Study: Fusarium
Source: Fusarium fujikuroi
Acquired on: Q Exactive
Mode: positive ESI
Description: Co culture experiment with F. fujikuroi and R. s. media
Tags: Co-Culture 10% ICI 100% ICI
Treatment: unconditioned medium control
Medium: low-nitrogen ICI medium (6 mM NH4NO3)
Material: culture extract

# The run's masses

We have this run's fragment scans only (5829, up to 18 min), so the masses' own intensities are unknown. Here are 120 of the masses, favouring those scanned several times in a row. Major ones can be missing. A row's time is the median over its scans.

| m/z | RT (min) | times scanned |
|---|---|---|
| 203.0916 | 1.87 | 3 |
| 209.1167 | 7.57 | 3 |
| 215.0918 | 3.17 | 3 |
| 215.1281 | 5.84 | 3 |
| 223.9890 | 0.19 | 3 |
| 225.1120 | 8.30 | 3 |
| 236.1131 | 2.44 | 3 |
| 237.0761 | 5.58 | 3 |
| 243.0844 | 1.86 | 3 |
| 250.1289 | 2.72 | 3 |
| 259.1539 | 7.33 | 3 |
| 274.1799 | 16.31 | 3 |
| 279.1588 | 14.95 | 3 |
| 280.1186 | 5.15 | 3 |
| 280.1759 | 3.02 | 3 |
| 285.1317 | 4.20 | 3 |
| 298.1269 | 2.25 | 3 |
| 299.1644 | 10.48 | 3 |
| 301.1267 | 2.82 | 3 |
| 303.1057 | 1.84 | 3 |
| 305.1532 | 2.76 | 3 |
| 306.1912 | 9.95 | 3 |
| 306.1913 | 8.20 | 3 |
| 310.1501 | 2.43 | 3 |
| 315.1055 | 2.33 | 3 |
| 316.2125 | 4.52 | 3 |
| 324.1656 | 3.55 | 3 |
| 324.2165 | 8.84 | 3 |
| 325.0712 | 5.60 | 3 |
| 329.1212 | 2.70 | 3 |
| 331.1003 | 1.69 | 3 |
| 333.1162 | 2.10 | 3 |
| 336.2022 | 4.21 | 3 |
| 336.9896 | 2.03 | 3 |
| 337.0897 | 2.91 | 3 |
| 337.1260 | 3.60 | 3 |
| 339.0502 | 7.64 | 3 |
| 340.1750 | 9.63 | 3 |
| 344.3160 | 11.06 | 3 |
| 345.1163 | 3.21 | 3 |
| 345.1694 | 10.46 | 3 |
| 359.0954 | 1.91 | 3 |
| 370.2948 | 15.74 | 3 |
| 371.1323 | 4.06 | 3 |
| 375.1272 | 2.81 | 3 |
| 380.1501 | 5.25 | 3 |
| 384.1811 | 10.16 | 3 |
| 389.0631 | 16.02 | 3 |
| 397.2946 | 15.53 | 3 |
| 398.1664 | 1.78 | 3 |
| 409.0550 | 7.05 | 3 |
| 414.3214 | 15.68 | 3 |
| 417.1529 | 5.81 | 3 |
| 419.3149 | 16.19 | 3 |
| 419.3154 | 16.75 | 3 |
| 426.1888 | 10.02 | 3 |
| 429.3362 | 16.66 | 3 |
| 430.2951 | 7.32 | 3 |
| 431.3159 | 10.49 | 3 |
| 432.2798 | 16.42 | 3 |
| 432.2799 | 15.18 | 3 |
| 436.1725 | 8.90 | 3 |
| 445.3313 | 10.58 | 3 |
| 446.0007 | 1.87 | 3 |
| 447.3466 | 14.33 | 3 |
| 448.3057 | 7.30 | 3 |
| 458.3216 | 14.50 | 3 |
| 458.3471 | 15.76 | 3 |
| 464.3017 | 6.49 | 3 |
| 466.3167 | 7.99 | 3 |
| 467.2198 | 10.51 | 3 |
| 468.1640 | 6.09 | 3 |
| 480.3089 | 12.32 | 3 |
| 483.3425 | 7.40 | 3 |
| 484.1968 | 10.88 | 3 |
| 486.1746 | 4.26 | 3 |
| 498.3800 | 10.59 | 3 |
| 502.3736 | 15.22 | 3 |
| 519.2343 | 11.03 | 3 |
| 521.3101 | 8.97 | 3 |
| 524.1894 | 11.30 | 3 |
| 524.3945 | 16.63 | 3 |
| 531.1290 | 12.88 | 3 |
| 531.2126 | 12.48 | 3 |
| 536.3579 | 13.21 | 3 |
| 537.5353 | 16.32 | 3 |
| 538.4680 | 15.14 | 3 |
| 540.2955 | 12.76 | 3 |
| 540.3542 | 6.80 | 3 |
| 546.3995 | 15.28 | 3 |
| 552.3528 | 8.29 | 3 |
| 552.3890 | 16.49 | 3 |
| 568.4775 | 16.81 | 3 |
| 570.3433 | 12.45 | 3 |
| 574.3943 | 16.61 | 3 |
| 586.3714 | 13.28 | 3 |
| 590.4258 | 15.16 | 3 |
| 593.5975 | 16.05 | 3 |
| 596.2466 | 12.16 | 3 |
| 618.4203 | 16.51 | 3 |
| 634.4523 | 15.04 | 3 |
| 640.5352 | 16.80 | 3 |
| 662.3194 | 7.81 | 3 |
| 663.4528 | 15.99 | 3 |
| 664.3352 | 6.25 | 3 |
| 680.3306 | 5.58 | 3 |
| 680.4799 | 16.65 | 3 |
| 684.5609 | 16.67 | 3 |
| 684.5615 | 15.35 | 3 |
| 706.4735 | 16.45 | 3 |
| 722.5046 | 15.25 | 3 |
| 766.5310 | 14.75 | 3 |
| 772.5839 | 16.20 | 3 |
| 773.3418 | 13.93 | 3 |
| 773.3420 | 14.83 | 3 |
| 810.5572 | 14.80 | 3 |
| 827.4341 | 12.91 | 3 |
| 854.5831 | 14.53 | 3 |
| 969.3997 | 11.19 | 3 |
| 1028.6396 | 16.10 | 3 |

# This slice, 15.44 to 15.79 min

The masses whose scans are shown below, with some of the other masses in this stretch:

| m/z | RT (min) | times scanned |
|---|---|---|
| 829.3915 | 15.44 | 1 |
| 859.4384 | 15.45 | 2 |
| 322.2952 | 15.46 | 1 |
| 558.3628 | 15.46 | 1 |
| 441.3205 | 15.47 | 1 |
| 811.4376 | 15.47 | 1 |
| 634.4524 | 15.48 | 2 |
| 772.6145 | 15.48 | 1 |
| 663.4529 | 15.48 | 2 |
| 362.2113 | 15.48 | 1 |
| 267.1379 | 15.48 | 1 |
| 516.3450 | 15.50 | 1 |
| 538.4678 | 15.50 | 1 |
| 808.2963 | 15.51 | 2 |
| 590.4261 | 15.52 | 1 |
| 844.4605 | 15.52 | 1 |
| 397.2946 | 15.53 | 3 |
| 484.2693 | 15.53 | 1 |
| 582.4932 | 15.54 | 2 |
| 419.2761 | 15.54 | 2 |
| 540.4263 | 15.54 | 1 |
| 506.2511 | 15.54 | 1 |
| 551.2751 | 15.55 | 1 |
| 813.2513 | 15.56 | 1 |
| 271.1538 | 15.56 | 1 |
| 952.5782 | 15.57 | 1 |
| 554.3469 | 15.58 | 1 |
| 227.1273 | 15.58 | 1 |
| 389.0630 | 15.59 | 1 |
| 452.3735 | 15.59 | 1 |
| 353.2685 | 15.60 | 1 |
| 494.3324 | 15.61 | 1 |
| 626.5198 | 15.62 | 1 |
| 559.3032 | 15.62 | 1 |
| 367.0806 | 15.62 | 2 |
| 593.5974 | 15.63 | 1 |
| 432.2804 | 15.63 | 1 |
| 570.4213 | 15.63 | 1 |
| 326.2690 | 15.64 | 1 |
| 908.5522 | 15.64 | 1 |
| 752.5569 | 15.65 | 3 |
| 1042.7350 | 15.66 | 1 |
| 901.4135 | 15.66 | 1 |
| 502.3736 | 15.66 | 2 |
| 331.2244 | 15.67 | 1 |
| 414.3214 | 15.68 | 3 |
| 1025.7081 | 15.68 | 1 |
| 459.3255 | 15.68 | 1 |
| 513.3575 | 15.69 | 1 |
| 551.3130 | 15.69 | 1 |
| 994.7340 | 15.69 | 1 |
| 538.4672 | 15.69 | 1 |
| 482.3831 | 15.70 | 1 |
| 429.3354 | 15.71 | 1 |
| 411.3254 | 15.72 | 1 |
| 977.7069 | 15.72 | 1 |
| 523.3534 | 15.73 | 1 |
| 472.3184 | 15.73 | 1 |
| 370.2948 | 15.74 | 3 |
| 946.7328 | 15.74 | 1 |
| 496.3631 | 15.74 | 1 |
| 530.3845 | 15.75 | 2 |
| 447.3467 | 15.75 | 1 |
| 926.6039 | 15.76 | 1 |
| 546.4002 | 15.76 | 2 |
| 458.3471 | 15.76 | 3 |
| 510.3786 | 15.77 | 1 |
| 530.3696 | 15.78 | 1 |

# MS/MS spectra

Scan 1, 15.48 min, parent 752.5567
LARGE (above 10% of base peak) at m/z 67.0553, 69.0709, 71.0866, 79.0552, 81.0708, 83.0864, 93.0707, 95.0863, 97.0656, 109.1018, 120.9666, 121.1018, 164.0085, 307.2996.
Likely the lipid PE O-36:2 (C41H80NO7P, [M+Na]+). This ion alone may not settle the call. Estimated probability 0.82.

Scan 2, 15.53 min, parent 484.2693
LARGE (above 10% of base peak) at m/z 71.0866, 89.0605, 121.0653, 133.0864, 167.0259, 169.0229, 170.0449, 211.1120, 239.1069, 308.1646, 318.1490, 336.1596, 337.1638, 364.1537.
By mass alone: 133.0864 C6H13O3+, 121.0653 C8H9O+, 89.0605 C4H9O2+. No formula scored well. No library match.

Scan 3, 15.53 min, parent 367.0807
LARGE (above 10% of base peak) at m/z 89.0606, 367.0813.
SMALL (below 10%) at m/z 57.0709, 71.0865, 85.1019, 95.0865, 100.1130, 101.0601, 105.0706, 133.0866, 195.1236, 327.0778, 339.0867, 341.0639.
Mass differences fit CO to 339.0867. Ion formula probably C20H15O7+. A better scan would help confirm this.

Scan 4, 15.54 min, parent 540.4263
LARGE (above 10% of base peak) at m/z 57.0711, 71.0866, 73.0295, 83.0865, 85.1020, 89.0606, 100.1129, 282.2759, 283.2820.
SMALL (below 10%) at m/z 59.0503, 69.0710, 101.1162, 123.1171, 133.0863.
Ion formula probably C31H58NO6+. This spectrum alone may not be enough to confirm it. Estimated probability 0.69.

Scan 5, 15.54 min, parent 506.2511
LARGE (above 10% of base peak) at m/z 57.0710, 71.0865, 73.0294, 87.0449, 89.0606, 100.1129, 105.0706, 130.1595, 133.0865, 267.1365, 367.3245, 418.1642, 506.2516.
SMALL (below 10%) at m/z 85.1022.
By mass alone: 133.0865 C6H13O3+, 130.1595 C8H20N+, 105.0706 C8H9+, 89.0606 C4H9O2+, 73.0294 C3H5O2+. No formula scored well. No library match.

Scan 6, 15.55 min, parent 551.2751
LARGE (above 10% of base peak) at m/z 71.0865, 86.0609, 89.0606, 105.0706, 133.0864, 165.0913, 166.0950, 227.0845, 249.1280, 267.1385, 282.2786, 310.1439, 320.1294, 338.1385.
By mass alone: 133.0864 C6H13O3+, 105.0706 C8H9+, 89.0606 C4H9O2+, 86.0609 C4H8NO+, 71.0865 C5H11+. Formula candidates: C31H39N2O7+ 0.27. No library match.

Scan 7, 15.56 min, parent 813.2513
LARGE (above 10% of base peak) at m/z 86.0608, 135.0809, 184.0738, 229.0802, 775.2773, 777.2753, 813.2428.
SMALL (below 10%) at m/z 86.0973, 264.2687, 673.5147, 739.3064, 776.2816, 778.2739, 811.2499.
Mass differences fit HCl to 777.2753. By mass alone: 135.0809 C9H11O+, 86.0973 C5H12N+, 86.0608 C4H8NO+. No formula scored well. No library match.

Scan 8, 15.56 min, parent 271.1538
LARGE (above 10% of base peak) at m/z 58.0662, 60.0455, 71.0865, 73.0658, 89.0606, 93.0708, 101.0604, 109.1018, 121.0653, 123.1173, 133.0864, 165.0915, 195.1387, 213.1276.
Ion C14H23O5+, likely [M+H]+ of C14H22O5; structure open. Estimated probability 0.94.

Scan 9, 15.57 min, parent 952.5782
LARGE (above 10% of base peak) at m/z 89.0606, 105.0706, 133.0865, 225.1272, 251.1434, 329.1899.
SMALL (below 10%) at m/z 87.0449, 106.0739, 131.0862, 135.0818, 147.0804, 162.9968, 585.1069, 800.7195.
By mass alone: 133.0865 C6H13O3+, 131.0862 C10H11+, 105.0706 C8H9+, 89.0606 C4H9O2+, 87.0449 C4H7O2+. No formula scored well. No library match.

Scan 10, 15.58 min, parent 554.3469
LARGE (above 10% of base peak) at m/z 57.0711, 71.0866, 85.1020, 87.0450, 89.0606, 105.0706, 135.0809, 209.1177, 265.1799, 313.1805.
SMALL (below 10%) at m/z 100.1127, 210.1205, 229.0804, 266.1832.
Ion C33H48NO6+, likely [M+NH4]+ of C33H44O6; structure open. Estimated probability 0.77.

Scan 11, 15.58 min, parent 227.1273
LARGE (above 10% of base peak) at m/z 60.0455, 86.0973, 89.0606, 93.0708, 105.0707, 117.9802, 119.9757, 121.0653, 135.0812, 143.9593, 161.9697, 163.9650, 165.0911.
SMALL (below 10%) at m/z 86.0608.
By mass alone: 135.0812 C9H11O+, 121.0653 C8H9O+, 93.0708 C7H9+, 89.0606 C4H9O2+, 86.0973 C5H12N+. No formula scored well. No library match.

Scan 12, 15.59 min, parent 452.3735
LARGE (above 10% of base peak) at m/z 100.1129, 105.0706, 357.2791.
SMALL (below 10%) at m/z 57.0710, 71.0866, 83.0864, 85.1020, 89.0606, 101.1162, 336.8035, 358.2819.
Ion formula probably C27H50NO4+. Estimated probability 0.79.

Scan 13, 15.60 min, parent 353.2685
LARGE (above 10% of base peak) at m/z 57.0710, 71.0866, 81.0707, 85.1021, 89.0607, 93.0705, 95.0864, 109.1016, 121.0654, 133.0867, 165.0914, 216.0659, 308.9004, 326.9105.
[M+H]+ of C21H36O4; a weak lead is 2-[2-[2-(4-nonylphenoxy)ethoxy]ethoxy]ethanol, CCCCCCCCCc1ccc(OCCOCCOCCO)cc1 or something close to it. Estimated probability 0.50.
Candidates for C21H36O4 [M+H]+, with the chance of each:
  20% 2-[2-[2-(4-nonylphenoxy)ethoxy]ethoxy]ethanol, CCCCCCCCCc1ccc(OCCOCCOCCO)cc1
  80% none of these

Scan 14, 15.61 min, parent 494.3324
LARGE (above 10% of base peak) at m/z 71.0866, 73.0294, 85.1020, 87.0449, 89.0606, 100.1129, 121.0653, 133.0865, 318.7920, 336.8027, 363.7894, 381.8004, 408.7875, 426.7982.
By mass alone: 121.0653 C8H9O+, 100.1129 C6H14N+, 89.0606 C4H9O2+, 85.1020 C6H13+, 73.0294 C3H5O2+. Formula candidates: C24H48NO9+ 0.32. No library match.

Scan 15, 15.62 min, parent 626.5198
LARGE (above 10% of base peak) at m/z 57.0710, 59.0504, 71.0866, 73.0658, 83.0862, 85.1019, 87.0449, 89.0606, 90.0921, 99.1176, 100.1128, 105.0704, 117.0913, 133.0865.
Assigned ions: 105.0704 C8H9+, 87.0449 C4H7O2+, 85.1019 C6H13+, 73.0658 C4H9O+, 71.0866 C5H11+, 57.0710 C4H9+. Ion formula C33H72NO9+; adduct and structure open. Estimated probability 0.96. Class: Organooxygen compounds.

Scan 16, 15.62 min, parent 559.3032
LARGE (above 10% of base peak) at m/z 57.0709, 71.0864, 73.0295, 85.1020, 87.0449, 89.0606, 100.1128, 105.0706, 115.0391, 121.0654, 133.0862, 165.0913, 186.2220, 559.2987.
Comes out with scan 10, and the two masses fit one molecule, C33H44O6, as [M+NH4]+ there and [M+Na]+ here. From this scan alone: By mass alone: 121.0654 C8H9O+, 105.0706 C8H9+, 89.0606 C4H9O2+, 87.0449 C4H7O2+, 71.0864 C5H11+. No formula scored well. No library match.

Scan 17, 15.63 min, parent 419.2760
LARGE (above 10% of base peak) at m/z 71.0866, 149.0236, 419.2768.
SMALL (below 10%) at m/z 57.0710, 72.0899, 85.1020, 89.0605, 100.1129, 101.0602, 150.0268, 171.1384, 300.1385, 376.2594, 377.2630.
Ion C23H40NaO5+, likely [M+Na]+ of C23H40O5; structure open. This ion alone may not settle the call. Estimated probability 0.93.

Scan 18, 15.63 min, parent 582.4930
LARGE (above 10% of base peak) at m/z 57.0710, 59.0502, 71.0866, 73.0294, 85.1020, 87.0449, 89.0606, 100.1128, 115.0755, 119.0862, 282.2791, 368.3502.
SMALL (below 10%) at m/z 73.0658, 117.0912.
[M+NH4]+ of C31H64O8; a weak lead is CCCCCCCCCCCCCCCCCOCCOCCOCCOCCOCCOCCOCCO or something close to it. Estimated probability 0.51. Class: Organooxygen compounds.
Candidates for C31H64O8 [M+NH4]+, with the chance of each:
  18% CCCCCCCCCCCCCCCCCOCCOCCOCCOCCOCCOCCOCCO
  8% CCCCCCCCCCCCCCOCC(C)OCC(C)OCC(C)OCCOCCOCCOCCO
  7% CCCCCCCCCCCCCCCOCC(C)OCC(C)OCCOCCOCCOCCOCCO
  67% none of these

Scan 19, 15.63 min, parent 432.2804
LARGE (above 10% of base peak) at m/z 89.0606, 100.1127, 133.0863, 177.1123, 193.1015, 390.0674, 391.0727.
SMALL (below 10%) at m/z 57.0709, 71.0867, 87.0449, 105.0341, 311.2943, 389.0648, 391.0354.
Likely Nonaethylene glycol, OCCOCCOCCOCCOCCOCCOCCOCCOCCO (C18H38O10, [M+NH4]+). A better scan would help confirm this. Estimated probability 0.81.
Candidates for C18H38O10 [M+NH4]+, with the chance of each:
  81% Nonaethylene glycol, OCCOCCOCCOCCOCCOCCOCCOCCOCCO
  19% none of these

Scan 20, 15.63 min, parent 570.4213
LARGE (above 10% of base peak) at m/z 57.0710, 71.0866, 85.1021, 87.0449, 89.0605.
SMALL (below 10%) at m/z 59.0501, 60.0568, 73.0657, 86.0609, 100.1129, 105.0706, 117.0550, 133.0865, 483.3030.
[M+NH4]+ of C28H56O10; a weak lead is CCCCCCCCCCOCCOCCOCCOCCOCCOCCOCCOCCOC(C)=O or something close to it. Estimated probability 0.62. Class: Carboxylic acids and derivatives.

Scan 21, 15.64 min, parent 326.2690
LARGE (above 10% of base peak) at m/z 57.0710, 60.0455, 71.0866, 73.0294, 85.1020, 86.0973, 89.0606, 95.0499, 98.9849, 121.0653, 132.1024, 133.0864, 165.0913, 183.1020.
Ion formula C19H36NO3+; adduct and structure open. Estimated probability 1.00.

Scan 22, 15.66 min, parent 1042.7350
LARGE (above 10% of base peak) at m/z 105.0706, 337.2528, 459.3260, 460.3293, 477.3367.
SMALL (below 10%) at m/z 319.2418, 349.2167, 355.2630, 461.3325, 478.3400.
Ion C64H100NO10+, likely [2M+NH4]+ of C32H48O5; structure open. Estimated probability 0.92. Class: Steroids and steroid derivatives. This ion alone may not settle the call.

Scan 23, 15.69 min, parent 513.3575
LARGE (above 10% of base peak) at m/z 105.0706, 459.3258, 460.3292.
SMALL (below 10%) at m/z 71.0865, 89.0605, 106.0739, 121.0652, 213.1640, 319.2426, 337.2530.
Appears at about the same time as scan 22, and together they fit one molecule, C32H48O5, as [2M+NH4]+ there and [M+H]+ here. That would make the ion C32H49O5+.
Candidates for C32H48O5 [M+H]+, with the chance of each:
  7% CC(CCC(=O)OCCc1ccccc1)C1CCC2C3C(O)CC4CC(O)CCC4(C)C3CC(O)C12C (in silico)
  4% Cc1ccc(COC(=O)CCC(C)C2CCC3C4C(O)CC5CC(O)CCC5(C)C4CC(O)C23C)cc1
  89% none of these

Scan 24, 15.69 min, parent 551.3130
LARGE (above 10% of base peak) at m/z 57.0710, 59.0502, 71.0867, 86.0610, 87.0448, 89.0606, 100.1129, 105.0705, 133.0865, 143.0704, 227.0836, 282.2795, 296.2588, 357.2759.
Appears at about the same time as scan 22, and the two masses fit one molecule, C32H48O5, as [2M+NH4]+ there and [M+K]+ here. That would make the ion C32H48KO5+.

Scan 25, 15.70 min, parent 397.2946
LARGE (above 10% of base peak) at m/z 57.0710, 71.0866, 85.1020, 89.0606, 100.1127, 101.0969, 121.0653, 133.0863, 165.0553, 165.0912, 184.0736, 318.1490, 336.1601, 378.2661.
Elutes with scan 17, and the two masses fit one molecule, C23H40O5, as [M+Na]+ there and [M+H]+ here. That would make the ion C23H41O5+.
Candidates for C23H40O5 [M+H]+, with the chance of each:
  47% nonoxynol 4, CCCCCCCCCc1ccc(OCCOCCOCCOCCO)cc1
  5% CCCCCCC(C)(C)c1ccc(OCCOCCOCCOCCO)cc1
  48% none of these

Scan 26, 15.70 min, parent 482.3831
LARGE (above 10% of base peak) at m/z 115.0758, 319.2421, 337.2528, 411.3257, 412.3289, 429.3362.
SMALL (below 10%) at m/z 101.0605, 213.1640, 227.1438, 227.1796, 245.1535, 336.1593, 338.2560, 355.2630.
[M+NH4]+ of C28H48O5; a weak lead is CC(CCC(=O)OC(C)(C)C)C1CCC2C3C(O)CC4CC(O)CCC4(C)C3CC(O)C12C or something close to it. Estimated probability 0.51. Class: Steroids and steroid derivatives.

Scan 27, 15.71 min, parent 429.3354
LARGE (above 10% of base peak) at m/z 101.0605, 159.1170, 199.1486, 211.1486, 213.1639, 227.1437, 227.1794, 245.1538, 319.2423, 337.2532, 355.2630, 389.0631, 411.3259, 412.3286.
Appears at about the same time as scan 26, and the two masses fit one molecule, C28H48O5, as [M+NH4]+ there and [M+H-2H2O]+ here. So this ion is probably C28H45O3+.

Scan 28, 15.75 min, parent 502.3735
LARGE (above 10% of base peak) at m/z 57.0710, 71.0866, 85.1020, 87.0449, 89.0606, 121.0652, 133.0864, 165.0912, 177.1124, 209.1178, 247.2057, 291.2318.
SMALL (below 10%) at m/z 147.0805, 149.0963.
Ion C27H52NO7+, likely [M+NH4]+ of C27H48O7; structure open. Estimated probability 0.96. Class: Benzene and substituted derivatives.
Candidates for C27H48O7 [M+NH4]+, with the chance of each:
  21% CCCCCCC(C)(C)c1ccc(OCCOCCOCCOCCOCCOCCO)cc1
  14% CCCCCCCCCc1ccc(OCCOCCOCCOCCOCCOCCO)cc1
  65% none of these

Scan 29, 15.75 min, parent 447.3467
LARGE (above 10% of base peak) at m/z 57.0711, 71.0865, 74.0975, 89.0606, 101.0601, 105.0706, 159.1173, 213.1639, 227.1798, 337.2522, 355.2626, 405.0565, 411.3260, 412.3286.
Appears at about the same time as scan 26, and together they fit one molecule, C28H48O5, as [M+NH4]+ there and [M+H-H2O]+ here. Mass differences fit 2 H2O to 411.3260. [M+H-H2O]+ of C28H48O5; a weak lead is CC(CCC(=O)OC(C)(C)C)C1CCC2C3C(O)CC4CC(O)CCC4(C)C3CC(O)C12C or something close to it. Estimated probability 0.51. Class: Steroids and steroid derivatives.
Candidates for C28H48O5 [M+H-H2O]+, with the chance of each:
  29% CC(CCC(=O)OC(C)(C)C)C1CCC2C3C(O)CC4CC(O)CCC4(C)C3CC(O)C12C
  3% CC(C)COC(=O)CCC(C)C1CCC2C3C(O)CC4CC(O)CCC4(C)C3CC(O)C12C
  68% none of these

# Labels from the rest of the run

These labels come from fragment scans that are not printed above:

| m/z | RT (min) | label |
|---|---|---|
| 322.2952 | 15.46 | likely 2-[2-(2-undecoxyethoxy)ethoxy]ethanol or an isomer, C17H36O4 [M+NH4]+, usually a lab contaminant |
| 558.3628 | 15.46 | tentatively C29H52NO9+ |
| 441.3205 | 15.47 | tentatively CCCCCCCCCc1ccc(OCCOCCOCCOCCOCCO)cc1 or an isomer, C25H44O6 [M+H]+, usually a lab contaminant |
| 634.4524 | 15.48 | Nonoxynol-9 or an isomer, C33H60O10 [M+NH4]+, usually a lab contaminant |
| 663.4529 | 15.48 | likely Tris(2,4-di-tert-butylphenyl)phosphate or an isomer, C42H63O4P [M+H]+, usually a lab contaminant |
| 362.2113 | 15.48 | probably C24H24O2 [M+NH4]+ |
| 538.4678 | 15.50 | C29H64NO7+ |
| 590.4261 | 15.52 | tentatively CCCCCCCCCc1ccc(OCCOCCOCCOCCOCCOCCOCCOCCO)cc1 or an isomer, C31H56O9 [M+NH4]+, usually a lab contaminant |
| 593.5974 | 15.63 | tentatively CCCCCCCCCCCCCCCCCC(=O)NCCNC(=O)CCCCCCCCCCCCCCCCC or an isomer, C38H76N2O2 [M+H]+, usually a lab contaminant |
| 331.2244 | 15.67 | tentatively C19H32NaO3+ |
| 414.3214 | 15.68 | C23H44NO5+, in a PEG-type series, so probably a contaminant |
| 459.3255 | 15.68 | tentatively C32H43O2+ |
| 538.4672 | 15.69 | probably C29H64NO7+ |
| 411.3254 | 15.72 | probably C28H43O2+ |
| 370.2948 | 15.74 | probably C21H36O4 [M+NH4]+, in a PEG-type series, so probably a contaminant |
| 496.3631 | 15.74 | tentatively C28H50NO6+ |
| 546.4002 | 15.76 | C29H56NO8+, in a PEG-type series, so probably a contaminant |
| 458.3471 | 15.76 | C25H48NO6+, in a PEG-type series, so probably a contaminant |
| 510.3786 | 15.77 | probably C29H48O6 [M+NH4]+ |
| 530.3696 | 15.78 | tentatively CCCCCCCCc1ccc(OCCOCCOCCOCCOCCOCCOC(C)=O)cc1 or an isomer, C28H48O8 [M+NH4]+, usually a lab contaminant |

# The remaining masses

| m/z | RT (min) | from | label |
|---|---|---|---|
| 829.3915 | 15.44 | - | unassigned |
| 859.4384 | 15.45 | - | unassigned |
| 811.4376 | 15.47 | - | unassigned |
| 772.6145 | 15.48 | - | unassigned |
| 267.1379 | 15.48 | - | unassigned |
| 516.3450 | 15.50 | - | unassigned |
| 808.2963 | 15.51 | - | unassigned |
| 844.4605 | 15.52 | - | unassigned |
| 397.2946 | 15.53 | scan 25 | probably C23H40O5 [M+H]+ |
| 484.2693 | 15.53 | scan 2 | unassigned |
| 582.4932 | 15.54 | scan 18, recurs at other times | tentatively CCCCCCCCCCCCCCCCCOCCOCCOCCOCCOCCOCCOCCO or an isomer, C31H64O8 [M+NH4]+, usually a lab contaminant (perhaps background, or a peak's tail) |
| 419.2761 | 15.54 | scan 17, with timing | probably [M+Na]+ of the molecule that gives 397.2946 (C23H40O5) |
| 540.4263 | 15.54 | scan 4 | tentatively C31H58NO6+ |
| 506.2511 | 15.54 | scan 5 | unassigned |
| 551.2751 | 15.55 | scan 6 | unassigned |
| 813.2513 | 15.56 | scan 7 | unassigned |
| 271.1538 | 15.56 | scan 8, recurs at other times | probably C14H22O5 [M+H]+ (perhaps background, or a peak's tail) |
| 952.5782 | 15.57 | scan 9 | unassigned |
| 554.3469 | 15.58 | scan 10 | probably C33H44O6 [M+NH4]+ |
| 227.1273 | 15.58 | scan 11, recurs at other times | unassigned (perhaps background, or a peak's tail) |
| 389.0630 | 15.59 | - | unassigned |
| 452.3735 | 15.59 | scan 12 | tentatively C27H50NO4+ |
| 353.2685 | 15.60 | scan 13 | tentatively 2-[2-[2-(4-nonylphenoxy)ethoxy]ethoxy]ethanol or an isomer, C21H36O4 [M+H]+, usually a lab contaminant |
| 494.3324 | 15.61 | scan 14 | unassigned |
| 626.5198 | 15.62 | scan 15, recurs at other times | C33H72NO9+ (perhaps background, or a peak's tail) |
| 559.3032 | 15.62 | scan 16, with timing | probably [M+Na]+ of the molecule that gives 554.3469 (C33H44O6) |
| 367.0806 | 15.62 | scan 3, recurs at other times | tentatively C20H15O7+ (perhaps background, or a peak's tail) |
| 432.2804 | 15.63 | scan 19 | likely Nonaethylene glycol, C18H38O10 [M+NH4]+, usually a lab contaminant |
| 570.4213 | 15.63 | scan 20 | tentatively CCCCCCCCCCOCCOCCOCCOCCOCCOCCOCCOCCOC(C)=O or an isomer, C28H56O10 [M+NH4]+, usually a lab contaminant |
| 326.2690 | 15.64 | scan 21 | C19H36NO3+ |
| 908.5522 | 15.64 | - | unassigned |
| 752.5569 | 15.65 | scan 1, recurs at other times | likely PE O-36:2, C41H80NO7P [M+Na]+ (perhaps background, or a peak's tail) |
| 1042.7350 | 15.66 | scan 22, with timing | probably [2M+NH4]+ of the molecule that gives 513.3575 (C32H48O5) |
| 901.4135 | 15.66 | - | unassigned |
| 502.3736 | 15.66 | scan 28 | probably C27H48O7 [M+NH4]+, in a PEG-type series, so probably a contaminant |
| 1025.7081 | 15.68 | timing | probably [2M+H]+ of the molecule that gives 513.3575 (C32H48O5) |
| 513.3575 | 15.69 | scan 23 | probably C32H48O5 [M+H]+ |
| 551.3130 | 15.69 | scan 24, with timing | probably [M+K]+ of the molecule that gives 513.3575 (C32H48O5) |
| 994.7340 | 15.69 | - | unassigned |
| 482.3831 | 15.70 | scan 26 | tentatively CC(CCC(=O)OC(C)(C)C)C1CCC2C3C(O)CC4CC(O)CCC4(C)C3CC(O)C12C or an isomer, C28H48O5 [M+NH4]+ |
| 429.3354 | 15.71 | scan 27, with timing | probably [M+H-2H2O]+ of the molecule that gives 482.3831 (C28H48O5) |
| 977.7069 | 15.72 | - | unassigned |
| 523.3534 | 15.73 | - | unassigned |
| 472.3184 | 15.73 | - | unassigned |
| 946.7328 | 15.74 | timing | probably [2M+NH4]+ of the molecule that gives 482.3831 (C28H48O5) |
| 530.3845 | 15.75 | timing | probably [M+NH4]+ of the molecule that gives 513.3575 (C32H48O5) |
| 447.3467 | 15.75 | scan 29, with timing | probably [M+H-H2O]+ of the molecule that gives 482.3831 (C28H48O5) |
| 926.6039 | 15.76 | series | likely a PEG-type polymer or detergent, one of a series with steps of C2H4O |

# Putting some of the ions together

- At 15.53 min, 2 masses probably come from one molecule, C23H40O5: 397.2946 [M+H]+ and 419.2761 [M+Na]+.
- At 15.58 min, 2 masses probably come from one molecule, C33H44O6: 554.3469 [M+NH4]+ and 559.3032 [M+Na]+.
- At 15.69 min, 5 masses probably come from one molecule, C32H48O5: 513.3575 [M+H]+, 530.3845 [M+NH4]+, 551.3130 [M+K]+, 1025.7081 [2M+H]+ and 1042.7350 [2M+NH4]+.
- At 15.70 min, 4 masses probably come from one molecule, tentatively CC(CCC(=O)OC(C)(C)C)C1CCC2C3C(O)CC4CC(O)CCC4(C)C3CC(O)C12C or an isomer (C28H48O5): 482.3831 [M+NH4]+, 447.3467 [M+H-H2O]+, 429.3354 [M+H-2H2O]+ and 946.7328 [2M+NH4]+.